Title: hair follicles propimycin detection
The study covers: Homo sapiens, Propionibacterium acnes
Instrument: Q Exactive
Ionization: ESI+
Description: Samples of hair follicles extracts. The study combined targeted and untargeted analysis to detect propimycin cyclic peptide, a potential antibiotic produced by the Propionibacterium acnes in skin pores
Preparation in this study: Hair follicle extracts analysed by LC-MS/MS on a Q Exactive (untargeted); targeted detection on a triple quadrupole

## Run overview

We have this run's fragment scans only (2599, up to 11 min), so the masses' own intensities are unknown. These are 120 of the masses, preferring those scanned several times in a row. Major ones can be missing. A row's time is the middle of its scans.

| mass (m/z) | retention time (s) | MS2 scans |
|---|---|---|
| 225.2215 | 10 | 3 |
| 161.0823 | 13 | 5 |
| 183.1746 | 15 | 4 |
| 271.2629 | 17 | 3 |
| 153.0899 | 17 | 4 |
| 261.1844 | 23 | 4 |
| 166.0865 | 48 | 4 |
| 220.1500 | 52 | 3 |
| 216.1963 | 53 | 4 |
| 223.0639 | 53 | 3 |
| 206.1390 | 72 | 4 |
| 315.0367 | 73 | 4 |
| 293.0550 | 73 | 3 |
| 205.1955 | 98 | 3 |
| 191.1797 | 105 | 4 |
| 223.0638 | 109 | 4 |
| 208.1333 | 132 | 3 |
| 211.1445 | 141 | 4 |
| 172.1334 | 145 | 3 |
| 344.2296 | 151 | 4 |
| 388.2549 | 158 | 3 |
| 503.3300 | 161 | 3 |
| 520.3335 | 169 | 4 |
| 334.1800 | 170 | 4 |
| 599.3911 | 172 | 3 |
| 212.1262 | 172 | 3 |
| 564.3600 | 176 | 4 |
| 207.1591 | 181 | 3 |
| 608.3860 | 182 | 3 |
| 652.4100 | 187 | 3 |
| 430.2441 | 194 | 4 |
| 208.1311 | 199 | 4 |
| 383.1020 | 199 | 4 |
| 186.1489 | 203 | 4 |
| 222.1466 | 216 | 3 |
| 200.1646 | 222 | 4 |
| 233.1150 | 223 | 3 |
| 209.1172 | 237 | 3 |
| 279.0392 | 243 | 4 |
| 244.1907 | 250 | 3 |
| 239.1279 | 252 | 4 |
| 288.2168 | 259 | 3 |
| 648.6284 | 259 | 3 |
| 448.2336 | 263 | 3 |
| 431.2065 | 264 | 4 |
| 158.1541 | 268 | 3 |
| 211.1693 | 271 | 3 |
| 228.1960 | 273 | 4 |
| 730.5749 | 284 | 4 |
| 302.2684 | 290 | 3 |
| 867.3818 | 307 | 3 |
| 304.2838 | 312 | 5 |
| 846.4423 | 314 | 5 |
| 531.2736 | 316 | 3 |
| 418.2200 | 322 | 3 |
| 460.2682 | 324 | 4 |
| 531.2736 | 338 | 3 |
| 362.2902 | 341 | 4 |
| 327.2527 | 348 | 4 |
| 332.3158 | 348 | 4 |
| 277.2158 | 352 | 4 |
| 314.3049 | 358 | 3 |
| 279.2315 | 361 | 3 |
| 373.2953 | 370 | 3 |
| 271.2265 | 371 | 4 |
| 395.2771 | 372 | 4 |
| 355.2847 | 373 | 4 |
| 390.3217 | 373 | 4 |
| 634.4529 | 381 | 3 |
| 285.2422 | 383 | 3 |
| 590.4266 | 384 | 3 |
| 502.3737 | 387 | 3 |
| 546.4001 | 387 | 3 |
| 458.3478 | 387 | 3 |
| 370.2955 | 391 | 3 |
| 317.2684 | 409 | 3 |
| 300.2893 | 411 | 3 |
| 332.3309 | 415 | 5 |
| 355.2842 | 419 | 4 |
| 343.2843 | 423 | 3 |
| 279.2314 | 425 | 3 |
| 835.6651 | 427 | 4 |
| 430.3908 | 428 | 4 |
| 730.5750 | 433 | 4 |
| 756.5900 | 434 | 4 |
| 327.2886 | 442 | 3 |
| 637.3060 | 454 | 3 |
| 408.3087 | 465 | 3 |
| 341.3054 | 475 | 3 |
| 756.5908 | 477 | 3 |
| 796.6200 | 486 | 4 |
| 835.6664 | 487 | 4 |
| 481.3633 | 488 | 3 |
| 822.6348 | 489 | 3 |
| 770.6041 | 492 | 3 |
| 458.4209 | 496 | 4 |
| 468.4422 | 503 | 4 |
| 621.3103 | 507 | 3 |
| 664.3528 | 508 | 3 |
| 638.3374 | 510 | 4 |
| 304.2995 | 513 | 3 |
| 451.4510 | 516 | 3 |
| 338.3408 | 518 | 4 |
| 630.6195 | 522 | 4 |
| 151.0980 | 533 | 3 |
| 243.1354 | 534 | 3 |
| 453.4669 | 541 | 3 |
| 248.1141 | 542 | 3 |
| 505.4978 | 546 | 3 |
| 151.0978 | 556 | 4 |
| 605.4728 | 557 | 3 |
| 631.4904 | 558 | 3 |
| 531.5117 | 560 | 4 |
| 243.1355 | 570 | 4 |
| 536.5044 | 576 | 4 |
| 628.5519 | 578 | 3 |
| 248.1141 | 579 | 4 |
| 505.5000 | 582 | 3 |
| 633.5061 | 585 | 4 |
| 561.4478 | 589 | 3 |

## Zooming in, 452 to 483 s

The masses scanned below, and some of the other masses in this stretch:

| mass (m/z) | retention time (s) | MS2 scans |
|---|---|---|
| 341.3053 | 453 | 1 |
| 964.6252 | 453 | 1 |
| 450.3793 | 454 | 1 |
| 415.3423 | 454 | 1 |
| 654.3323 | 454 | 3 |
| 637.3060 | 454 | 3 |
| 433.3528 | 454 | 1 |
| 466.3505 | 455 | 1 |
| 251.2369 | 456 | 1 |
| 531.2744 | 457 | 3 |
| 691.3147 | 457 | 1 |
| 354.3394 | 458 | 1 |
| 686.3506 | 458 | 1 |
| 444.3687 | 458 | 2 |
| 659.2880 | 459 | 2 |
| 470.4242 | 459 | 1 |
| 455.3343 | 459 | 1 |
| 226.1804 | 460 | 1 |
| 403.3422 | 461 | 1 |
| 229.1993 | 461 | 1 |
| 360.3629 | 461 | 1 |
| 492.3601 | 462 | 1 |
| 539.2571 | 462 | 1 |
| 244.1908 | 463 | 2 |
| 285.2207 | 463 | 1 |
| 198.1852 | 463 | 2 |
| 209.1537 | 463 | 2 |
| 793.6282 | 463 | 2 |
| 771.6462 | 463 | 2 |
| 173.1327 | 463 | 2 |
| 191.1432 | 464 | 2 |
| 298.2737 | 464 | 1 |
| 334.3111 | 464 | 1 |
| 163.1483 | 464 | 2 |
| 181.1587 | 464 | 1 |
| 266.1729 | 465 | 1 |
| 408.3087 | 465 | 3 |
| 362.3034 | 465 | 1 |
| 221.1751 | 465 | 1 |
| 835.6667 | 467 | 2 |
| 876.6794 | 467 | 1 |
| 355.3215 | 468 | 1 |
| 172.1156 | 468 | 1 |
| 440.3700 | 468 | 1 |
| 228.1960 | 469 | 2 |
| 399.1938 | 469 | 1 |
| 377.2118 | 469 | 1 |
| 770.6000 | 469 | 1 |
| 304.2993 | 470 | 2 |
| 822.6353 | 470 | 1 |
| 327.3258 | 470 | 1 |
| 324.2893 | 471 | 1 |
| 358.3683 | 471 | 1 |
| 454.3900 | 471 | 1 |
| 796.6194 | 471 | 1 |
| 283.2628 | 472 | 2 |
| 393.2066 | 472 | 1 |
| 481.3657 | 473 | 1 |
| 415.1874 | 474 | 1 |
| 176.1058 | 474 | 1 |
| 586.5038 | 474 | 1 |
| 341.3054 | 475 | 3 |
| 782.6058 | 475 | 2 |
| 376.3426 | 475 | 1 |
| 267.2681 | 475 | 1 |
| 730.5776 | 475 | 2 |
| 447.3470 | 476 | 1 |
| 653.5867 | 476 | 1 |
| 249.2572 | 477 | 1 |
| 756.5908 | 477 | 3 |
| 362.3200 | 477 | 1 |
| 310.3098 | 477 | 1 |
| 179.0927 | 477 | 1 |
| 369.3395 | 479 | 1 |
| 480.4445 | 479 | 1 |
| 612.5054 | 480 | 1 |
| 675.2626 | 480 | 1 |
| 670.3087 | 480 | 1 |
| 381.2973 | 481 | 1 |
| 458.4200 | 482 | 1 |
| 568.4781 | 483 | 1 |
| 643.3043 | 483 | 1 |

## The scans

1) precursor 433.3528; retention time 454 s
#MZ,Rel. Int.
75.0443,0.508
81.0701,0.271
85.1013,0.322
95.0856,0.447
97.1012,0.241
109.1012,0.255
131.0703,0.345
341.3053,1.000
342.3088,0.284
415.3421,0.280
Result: Fragment formulas: 341.3053 C21H41O3+, 95.0856 C7H11+, 75.0443 C3H7O2+. [M+H]+ of C24H48O6; a weak lead is 3-(2,3-Dihydroxypropoxy)-2-hydroxypropyl stearate, CCCCCCCCCCCCCCCCCC(=O)OCC(O)COCC(O)CO or something close to it. Confidence 0.52. Likely class: Glycerolipids.

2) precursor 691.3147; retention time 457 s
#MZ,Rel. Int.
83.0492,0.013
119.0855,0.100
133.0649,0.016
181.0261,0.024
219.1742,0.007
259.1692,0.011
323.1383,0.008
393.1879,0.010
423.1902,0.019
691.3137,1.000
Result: Best ion formula, uncertain: C34H54NaO9P2+. Another ion of the same compound would help confirm this. Confidence 0.70.

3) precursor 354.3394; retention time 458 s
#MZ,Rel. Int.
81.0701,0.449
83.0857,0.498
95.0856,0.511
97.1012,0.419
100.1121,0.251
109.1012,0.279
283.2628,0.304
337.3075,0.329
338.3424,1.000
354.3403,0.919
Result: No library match. No formula scored well. Small ions: 109.1012 C8H13+, 97.1012 C7H13+, 95.0856 C7H11+, 83.0857 C6H11+, 81.0701 C6H9+.

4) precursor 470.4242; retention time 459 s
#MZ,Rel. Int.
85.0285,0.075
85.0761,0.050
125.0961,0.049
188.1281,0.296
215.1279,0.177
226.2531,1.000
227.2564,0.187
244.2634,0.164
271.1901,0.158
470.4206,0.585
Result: Assigned product ions: 244.2634 C15H34NO+, 226.2531 C15H32N+, 215.1279 C11H19O4+, 188.1281 C9H18NO3+. C28H56NO4+; most likely C28H55NO4 as [M+H]+. No structure assigned. Confidence 0.86. Likely class: Fatty Acyls.

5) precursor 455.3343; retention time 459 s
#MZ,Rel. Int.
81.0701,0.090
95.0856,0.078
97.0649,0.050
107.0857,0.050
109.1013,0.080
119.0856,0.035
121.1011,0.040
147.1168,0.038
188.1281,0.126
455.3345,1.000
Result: Elutes with scan 1, and together they fit one molecule, C24H48O6, as [M+H]+ there and [M+Na]+ here. That would make the ion C24H48NaO6+.

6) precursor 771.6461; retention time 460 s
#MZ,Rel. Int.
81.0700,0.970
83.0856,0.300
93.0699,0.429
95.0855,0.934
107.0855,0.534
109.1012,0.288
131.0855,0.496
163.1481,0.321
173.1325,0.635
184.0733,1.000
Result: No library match. No formula scored well. Small ions: 173.1325 C13H17+, 131.0855 C10H11+, 107.0855 C8H11+, 95.0855 C7H11+, 81.0700 C6H9+.

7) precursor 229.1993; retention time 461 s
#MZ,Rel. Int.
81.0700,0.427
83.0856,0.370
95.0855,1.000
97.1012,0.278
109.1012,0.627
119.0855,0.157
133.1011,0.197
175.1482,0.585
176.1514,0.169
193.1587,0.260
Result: Composition C13H26NO2+; not identified further. Confidence 0.98. Likely class: Fatty Acyls. The selected precursor is its M+1 isotope peak.

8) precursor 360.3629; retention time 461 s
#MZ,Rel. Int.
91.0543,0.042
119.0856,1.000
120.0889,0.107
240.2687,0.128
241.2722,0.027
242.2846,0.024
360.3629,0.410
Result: Peaks explained: 240.2687 C16H34N+, 119.0856 C9H11+. [M]+ of C25H46N; a weak lead is (4-ethylphenyl)methyl-dimethyl-tetradecylazanium, CCCCCCCCCCCCCC[N+](C)(C)Cc1ccc(CC)cc1 or something close to it. Confidence 0.62. Likely class: Benzene and substituted derivatives.

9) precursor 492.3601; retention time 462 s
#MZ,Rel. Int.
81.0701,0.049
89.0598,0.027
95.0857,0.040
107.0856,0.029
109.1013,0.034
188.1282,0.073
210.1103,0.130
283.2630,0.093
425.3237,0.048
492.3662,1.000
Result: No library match. No formula scored well. Small ions: 109.1013 C8H13+, 107.0856 C8H11+, 95.0857 C7H11+, 89.0598 C4H9O2+, 81.0701 C6H9+.

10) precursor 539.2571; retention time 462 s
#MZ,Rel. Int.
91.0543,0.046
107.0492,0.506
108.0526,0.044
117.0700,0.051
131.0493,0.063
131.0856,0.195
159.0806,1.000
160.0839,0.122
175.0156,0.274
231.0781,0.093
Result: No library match. No formula scored well. Small ions: 131.0856 C10H11+, 117.0700 C9H9+.

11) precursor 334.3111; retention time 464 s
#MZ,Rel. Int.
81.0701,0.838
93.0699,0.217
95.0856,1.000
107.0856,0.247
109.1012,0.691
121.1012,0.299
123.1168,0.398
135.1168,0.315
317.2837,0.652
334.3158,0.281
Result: Peaks explained: 109.1012 C8H13+, 95.0856 C7H11+, 81.0701 C6H9+. Best ion formula, uncertain: C22H40NO+. Confidence 0.80.

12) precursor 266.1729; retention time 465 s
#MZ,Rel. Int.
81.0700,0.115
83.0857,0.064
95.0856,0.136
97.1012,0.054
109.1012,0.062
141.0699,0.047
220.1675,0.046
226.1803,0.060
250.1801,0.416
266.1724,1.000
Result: Fragments: 95.0856 C7H11+, 83.0857 C6H11+, 81.0700 C6H9+. Best ion formula, uncertain: C13H25NNaO3+. Confidence 0.54.

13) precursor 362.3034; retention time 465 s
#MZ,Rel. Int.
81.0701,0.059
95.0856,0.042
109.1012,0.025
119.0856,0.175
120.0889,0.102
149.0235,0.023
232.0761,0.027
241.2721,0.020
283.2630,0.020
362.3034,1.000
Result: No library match. No formula scored well. Small ions: 119.0856 C9H11+, 109.1012 C8H13+, 95.0856 C7H11+, 81.0701 C6H9+.

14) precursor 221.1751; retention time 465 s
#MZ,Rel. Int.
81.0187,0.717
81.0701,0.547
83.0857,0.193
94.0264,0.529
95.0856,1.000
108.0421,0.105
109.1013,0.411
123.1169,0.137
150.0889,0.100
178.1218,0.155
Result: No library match. Formula candidates: C11H25O4+ 0.58. The first would be C11H24O4 as [M+H]+. If C11H25O4+: fragment formulas: 109.1013 C8H13+, 95.0856 C7H11+, 83.0857 C6H11+, 81.0701 C6H9+.

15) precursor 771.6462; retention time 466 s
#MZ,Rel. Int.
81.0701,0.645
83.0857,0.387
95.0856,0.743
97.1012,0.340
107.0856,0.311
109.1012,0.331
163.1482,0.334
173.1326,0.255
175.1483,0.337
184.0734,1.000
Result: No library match. No formula scored well. Small ions: 163.1482 C12H19+, 97.1012 C7H13+, 95.0856 C7H11+, 83.0857 C6H11+, 81.0701 C6H9+.

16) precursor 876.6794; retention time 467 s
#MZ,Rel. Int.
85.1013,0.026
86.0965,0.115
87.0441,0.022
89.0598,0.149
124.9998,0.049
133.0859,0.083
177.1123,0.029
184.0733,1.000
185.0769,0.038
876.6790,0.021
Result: Level 3: PC O-44:6 | C52H94NO7P | [M+H]+.

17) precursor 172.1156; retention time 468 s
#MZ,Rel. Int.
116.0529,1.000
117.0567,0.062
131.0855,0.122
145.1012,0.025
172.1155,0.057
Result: C9H18NS+; most likely C9H17NS as [M+H]+. No structure assigned. Confidence 0.87.

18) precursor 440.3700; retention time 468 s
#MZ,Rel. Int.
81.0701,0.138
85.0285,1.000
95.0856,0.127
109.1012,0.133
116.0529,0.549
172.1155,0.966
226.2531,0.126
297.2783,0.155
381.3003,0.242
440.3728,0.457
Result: Best ion formula, uncertain: C24H51NNaO4+. Another ion of the same compound would help confirm this.

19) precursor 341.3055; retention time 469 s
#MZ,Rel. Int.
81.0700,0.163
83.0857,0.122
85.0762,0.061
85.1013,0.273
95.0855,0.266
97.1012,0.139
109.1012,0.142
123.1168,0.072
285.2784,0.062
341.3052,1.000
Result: Fragment formulas: 95.0855 C7H11+, 85.1013 C6H13+. Likely the lipid MG 18:0 (C21H42O4, [M+H-H2O]+). Confidence 0.88.

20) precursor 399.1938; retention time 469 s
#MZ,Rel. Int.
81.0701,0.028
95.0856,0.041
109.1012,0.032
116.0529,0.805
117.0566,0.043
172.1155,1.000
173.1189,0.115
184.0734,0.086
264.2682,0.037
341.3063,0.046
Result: Best ion formula, uncertain: C18H36N2NaS3+. Another ion of the same compound would help confirm this. Confidence 0.71.

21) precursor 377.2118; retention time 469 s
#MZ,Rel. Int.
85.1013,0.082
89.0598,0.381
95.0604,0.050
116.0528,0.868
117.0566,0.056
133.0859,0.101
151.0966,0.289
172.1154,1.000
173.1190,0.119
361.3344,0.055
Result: Fragment formulas: 172.1154 C9H18NS+, 116.0528 C5H10NS+, 85.1013 C6H13+. Best ion formula, uncertain: C18H37N2S3+. Confidence 0.72.
Candidates for C18H36N2S3 [M+H]+, with the chance of each: dibutylcarbamothioyl N,N-dibutylcarbamodithioate, CCCCN(CCCC)C(=S)SC(=S)N(CCCC)CCCC, p=0.45; CC(C)CN(CC(C)C)C(=S)SC(=S)N(CC(C)C)CC(C)C, p=0.03; none of these, p=0.52

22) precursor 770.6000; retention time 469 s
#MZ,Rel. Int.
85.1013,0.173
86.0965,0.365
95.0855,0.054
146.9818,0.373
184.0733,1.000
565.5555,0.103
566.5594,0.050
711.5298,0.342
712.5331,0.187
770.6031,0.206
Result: Best ion formula, uncertain: C42H86NNaO7P+. Another ion of the same compound would help confirm this. Confidence 0.71.

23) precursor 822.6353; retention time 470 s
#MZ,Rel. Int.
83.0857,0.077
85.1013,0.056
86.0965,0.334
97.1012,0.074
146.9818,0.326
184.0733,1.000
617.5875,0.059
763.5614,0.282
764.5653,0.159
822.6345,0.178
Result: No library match. No formula scored well. Mass differences fit C3H9N to 763.5614. Small ions: 97.1012 C7H13+, 86.0965 C5H12N+, 85.1013 C6H13+, 83.0857 C6H11+.

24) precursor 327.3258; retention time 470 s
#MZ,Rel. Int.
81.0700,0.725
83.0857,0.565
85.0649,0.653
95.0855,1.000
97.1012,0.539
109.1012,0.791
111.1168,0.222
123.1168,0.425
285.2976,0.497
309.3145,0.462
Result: Peaks explained: 109.1012 C8H13+, 95.0855 C7H11+, 85.0649 C5H9O+, 81.0700 C6H9+. C21H43O2+; most likely C21H42O2 as [M+H]+. No structure assigned. Confidence 0.96.

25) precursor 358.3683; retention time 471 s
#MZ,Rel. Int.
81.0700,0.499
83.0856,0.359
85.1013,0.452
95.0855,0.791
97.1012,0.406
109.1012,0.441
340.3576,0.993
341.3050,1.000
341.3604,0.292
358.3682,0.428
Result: C22H48NO2+; most likely C22H47NO2 as [M+H]+. No structure assigned. Confidence 0.94.

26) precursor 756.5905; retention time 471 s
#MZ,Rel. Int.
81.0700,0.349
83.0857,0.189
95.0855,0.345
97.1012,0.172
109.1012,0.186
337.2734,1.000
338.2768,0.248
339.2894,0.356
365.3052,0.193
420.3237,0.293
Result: Assigned product ions: 339.2894 C21H39O3+, 337.2734 C21H37O3+, 81.0700 C6H9+. Composition C43H83NO7P+; not identified further. Confidence 0.98. Likely class: Glycerophospholipids.

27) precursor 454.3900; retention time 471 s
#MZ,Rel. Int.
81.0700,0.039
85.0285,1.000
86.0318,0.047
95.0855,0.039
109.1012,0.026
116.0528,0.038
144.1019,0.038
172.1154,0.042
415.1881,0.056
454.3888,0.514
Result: [M+H]+ of CAR 20:1, C27H51NO4 (rule-based lipid annotation).

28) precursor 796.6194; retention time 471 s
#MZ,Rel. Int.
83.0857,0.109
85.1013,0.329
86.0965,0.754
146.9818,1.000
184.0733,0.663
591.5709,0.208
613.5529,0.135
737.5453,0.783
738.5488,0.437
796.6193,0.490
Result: Assigned ions: 737.5453 C41H79NaO7P+, 146.9818 C2H5NaO4P+, 86.0965 C5H12N+. C44H88NNaO7P+; most likely C44H88NO7P as [M+Na]+. No structure assigned. Confidence 0.85. Likely class: Glycerophospholipids.

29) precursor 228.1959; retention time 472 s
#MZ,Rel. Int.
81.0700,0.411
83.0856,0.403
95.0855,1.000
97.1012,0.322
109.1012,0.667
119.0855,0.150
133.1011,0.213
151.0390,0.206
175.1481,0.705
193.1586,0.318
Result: Peaks explained: 175.1481 C13H19+, 109.1012 C8H13+, 95.0855 C7H11+. Composition C13H26NO2+; not identified further. Confidence 1.00. Likely class: Fatty Acyls.

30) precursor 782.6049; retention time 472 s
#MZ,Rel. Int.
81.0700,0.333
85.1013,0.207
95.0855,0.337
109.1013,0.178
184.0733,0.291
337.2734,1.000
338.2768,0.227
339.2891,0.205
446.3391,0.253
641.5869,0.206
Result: Fragment formulas: 337.2734 C21H37O3+, 95.0855 C7H11+, 81.0700 C6H9+. Composition C45H85NO7P+; not identified further. Confidence 0.97. Likely class: Glycerophospholipids.

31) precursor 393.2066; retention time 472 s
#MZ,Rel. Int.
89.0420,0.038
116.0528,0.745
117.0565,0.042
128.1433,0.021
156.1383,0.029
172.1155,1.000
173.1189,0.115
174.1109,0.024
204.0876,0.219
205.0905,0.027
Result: Peaks explained: 172.1155 C9H18NS+, 116.0528 C5H10NS+. C18H37N2OS3+; most likely C18H36N2OS3 as [M+H]+. No structure assigned. Confidence 0.75.
Candidates for C18H36N2OS3 [M+H]+, with the chance of each: CCCCN(CCCC)C(=O)SSC(=S)N(CCCC)CCCC (in silico), p=0.10; CCCCN(CCCC)C(=S)S(=O)C(=S)N(CCCC)CCCC (in silico), p=0.05; none of these, p=0.85

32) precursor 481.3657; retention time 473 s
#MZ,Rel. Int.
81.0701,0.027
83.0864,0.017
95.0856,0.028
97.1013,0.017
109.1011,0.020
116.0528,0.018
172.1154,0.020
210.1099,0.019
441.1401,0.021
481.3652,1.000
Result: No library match. No formula scored well. Small ions: 109.1011 C8H13+, 97.1013 C7H13+, 95.0856 C7H11+, 83.0864 C6H11+, 81.0701 C6H9+.

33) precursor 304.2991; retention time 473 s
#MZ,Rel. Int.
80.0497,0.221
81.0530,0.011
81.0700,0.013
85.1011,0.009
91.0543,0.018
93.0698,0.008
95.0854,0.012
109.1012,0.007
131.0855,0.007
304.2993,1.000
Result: Assigned product ions: 91.0543 C7H7+, 80.0497 C5H6N+. Cetylpyridinium, CCCCCCCCCCCCCCCC[n+]1ccccc1 or a close isomer (C21H38N, [M]+). Confidence 0.94. Likely class: Pyridines and derivatives.

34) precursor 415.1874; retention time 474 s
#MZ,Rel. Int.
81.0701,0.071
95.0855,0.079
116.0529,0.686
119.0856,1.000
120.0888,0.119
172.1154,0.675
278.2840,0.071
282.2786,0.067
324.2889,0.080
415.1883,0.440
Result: Comes out with scan 31, and together they fit one molecule, C18H36N2OS3, as [M+H]+ there and [M+Na]+ here. The ion is then C18H36N2NaOS3+.

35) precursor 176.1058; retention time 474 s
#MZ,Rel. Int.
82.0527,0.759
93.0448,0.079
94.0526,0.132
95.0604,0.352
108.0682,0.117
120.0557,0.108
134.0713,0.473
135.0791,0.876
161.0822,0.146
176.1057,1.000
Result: Best ion formula, uncertain: C11H14NO+. This spectrum alone may not be enough to confirm it.

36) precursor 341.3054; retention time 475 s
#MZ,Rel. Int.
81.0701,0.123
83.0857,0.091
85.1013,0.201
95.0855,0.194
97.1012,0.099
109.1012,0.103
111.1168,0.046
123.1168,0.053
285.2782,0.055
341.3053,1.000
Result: Assigned product ions: 109.1012 C8H13+, 97.1012 C7H13+, 95.0855 C7H11+, 85.1013 C6H13+, 83.0857 C6H11+, 81.0701 C6H9+. Tentatively the lipid MG 18:0 (C21H42O4, [M+H-H2O]+). Confidence 0.50.

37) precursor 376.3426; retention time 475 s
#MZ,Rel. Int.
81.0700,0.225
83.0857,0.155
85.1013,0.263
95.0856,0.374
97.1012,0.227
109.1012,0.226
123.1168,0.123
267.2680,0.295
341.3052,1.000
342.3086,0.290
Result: Comes out with scan 19, and together they fit one molecule, C21H42O4, as [M+H-H2O]+ there and [M+NH4]+ here. Assigned product ions: 341.3052 C21H41O3+, 95.0856 C7H11+. Likely the lipid MG 18:0 (C21H42O4, [M+NH4]+). Confidence 0.72.

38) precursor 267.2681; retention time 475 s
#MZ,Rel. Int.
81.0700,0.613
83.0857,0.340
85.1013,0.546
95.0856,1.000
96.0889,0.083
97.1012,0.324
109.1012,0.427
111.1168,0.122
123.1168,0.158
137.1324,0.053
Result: Assigned product ions: 109.1012 C8H13+, 95.0856 C7H11+, 85.1013 C6H13+, 81.0700 C6H9+. Composition C18H35O+; not identified further. Confidence 1.00. Likely class: Fatty Acyls.

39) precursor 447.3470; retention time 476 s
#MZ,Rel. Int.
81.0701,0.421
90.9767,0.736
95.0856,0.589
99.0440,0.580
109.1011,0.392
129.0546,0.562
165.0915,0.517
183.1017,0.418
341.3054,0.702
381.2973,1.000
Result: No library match. No formula scored well. Small ions: 109.1011 C8H13+, 95.0856 C7H11+, 81.0701 C6H9+.

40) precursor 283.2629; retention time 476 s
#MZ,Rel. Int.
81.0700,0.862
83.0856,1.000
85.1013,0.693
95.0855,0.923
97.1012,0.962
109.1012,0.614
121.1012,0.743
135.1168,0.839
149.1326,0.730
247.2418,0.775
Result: Assigned ions: 247.2418 C18H31+, 149.1326 C11H17+, 97.1012 C7H13+, 95.0855 C7H11+, 83.0856 C6H11+, 81.0700 C6H9+. C18H35O2+; most likely C18H34O2 as [M+H]+. No structure assigned. Confidence 0.86. Likely class: Fatty Acyls.

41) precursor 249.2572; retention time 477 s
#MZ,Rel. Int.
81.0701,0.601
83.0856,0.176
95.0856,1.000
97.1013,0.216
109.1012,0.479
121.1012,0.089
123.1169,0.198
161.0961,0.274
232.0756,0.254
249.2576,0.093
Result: Composition C18H33+; not identified further. Another ion of the same compound would help confirm this. Confidence 0.96.

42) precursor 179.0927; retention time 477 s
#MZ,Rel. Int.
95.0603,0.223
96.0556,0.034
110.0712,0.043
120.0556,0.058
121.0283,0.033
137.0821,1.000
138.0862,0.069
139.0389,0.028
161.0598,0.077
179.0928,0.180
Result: Assigned product ions: 137.0821 C6H9N4+, 120.0556 C6H6N3+, 95.0603 C5H7N2+. Composition C8H11N4O+; not identified further. Confidence 0.96.

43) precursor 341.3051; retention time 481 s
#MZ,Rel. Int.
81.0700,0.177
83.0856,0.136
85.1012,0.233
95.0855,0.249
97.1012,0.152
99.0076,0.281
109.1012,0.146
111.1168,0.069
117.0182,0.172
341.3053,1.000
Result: Assigned product ions: 109.1012 C8H13+, 97.1012 C7H13+, 95.0855 C7H11+, 85.1012 C6H13+, 83.0856 C6H11+, 81.0700 C6H9+. Composition C21H41O3+; not identified further. Confidence 1.00.

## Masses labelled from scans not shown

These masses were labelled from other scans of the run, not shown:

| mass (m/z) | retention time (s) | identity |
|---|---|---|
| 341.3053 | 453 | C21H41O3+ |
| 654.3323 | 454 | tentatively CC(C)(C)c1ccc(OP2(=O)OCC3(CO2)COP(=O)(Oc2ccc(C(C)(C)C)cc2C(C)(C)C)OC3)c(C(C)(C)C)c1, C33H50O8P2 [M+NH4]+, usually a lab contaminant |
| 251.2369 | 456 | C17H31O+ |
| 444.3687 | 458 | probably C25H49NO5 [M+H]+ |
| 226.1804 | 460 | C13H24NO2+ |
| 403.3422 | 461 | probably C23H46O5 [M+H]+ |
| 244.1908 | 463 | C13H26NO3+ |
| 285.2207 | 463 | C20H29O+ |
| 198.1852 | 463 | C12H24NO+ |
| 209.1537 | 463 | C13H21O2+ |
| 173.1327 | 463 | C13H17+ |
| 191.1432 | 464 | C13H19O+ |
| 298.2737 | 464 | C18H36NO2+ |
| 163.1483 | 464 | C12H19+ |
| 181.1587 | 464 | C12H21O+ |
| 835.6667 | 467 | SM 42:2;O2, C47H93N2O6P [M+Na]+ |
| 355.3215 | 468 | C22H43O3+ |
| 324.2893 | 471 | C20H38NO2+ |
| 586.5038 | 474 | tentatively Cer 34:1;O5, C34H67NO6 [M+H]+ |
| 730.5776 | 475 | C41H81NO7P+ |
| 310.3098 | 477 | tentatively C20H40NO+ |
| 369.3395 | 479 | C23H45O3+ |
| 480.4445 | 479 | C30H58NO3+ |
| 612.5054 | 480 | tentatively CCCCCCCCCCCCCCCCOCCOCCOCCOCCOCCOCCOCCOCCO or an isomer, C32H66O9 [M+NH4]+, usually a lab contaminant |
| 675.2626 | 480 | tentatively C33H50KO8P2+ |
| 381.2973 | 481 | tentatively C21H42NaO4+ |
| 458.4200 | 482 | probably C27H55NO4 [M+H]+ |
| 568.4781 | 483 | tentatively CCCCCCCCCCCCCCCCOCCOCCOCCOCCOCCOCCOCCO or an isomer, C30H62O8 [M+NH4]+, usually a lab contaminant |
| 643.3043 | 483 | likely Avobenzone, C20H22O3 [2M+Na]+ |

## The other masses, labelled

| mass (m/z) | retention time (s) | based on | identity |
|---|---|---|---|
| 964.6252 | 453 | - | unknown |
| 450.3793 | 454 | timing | probably [M+NH4]+ of the molecule that gives 433.3528 (C24H48O6), usually a lab contaminant |
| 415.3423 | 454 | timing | probably [M+H-H2O]+ of the molecule that gives 433.3528 (C24H48O6), usually a lab contaminant |
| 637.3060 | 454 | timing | probably [M+H]+ of the molecule that gives 654.3323 (C33H50O8P2), usually a lab contaminant |
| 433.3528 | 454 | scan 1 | tentatively 3-(2,3-Dihydroxypropoxy)-2-hydroxypropyl stearate or an isomer, C24H48O6 [M+H]+, usually a lab contaminant |
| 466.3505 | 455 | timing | probably [M+Na]+ of the molecule that gives 444.3687 (C25H49NO5) |
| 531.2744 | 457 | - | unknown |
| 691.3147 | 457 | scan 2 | tentatively C34H54NaO9P2+ |
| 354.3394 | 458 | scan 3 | unknown |
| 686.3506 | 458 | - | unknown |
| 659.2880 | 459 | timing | probably [M+Na]+ of the molecule that gives 654.3323 (C33H50O8P2), usually a lab contaminant |
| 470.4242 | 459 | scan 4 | probably C28H55NO4 [M+H]+ |
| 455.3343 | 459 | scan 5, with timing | probably [M+Na]+ of the molecule that gives 433.3528 (C24H48O6), usually a lab contaminant |
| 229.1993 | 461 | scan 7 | perhaps an isotope peak of C13H26NO2+ |
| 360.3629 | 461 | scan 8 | tentatively (4-ethylphenyl)methyl-dimethyl-tetradecylazanium or an isomer, C25H46N [M]+, usually a lab contaminant |
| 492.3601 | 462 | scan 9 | unknown |
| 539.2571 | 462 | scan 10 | unknown |
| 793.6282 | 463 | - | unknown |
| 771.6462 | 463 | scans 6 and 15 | unknown |
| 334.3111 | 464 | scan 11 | tentatively C22H40NO+ |
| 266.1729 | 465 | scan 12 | tentatively C13H25NNaO3+ |
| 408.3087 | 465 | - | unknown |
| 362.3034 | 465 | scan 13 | unknown |
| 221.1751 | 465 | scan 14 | unknown |
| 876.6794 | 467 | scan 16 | PC O-44:6, C52H94NO7P [M+H]+ |
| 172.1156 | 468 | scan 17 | probably C9H17NS [M+H]+ |
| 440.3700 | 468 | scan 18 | tentatively C24H51NNaO4+ |
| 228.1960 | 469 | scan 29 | C13H26NO2+ |
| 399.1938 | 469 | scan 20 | tentatively C18H36N2NaS3+ |
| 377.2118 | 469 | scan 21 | tentatively C18H37N2S3+ |
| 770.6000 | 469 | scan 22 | tentatively C42H86NNaO7P+ |
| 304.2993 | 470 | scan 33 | Cetylpyridinium or an isomer, C21H38N [M]+, usually a lab contaminant |
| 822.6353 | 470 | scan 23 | unknown |
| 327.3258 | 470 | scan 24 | probably C21H42O2 [M+H]+ |
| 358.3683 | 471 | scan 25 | probably C22H47NO2 [M+H]+ |
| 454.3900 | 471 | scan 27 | CAR 20:1, C27H51NO4 [M+H]+ |
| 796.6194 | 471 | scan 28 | probably C44H88NO7P [M+Na]+ |
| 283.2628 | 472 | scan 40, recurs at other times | probably C18H34O2 [M+H]+ (perhaps background, or a peak's tail) |
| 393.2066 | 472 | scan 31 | probably C18H36N2OS3 [M+H]+ |
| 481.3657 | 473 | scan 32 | unknown |
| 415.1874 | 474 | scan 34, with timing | probably [M+Na]+ of the molecule that gives 393.2066 (C18H36N2OS3) |
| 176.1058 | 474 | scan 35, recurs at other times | tentatively C11H14NO+ (perhaps background, or a peak's tail) |
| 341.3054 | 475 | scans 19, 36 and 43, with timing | probably [M+H-H2O]+ of the molecule that gives 376.3426 (likely MG 18:0) |
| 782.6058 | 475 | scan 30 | C45H85NO7P+ |
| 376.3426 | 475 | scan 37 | likely MG 18:0, C21H42O4 [M+NH4]+ |
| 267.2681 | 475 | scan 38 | C18H35O+ |
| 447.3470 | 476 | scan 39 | unknown |
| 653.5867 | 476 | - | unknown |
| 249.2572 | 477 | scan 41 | probably C18H33+ |
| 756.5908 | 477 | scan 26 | C43H83NO7P+ |
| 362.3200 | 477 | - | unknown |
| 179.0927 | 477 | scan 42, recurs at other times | C8H11N4O+ (perhaps background, or a peak's tail) |
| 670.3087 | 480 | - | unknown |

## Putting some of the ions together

- At 454 s, 3 masses probably come from one molecule, tentatively CC(C)(C)c1ccc(OP2(=O)OCC3(CO2)COP(=O)(Oc2ccc(C(C)(C)C)cc2C(C)(C)C)OC3)c(C(C)(C)C)c1 (C33H50O8P2), usually a lab contaminant: 654.3323 [M+NH4]+, 637.3060 [M+H]+ and 659.2880 [M+Na]+.
- At 454 s, 4 masses probably come from one molecule, tentatively 3-(2,3-Dihydroxypropoxy)-2-hydroxypropyl stearate or an isomer (C24H48O6), usually a lab contaminant: 433.3528 [M+H]+, 455.3343 [M+Na]+, 450.3793 [M+NH4]+ and 415.3423 [M+H-H2O]+.
- At 458 s, 2 masses probably come from one molecule, C25H49NO5: 444.3687 [M+H]+ and 466.3505 [M+Na]+.
- At 472 s, 2 masses probably come from one molecule, C18H36N2OS3: 393.2066 [M+H]+ and 415.1874 [M+Na]+.
- At 475 s, 2 masses probably come from one molecule, likely MG 18:0 (C21H42O4): 376.3426 [M+NH4]+ and 341.3054 [M+H-H2O]+.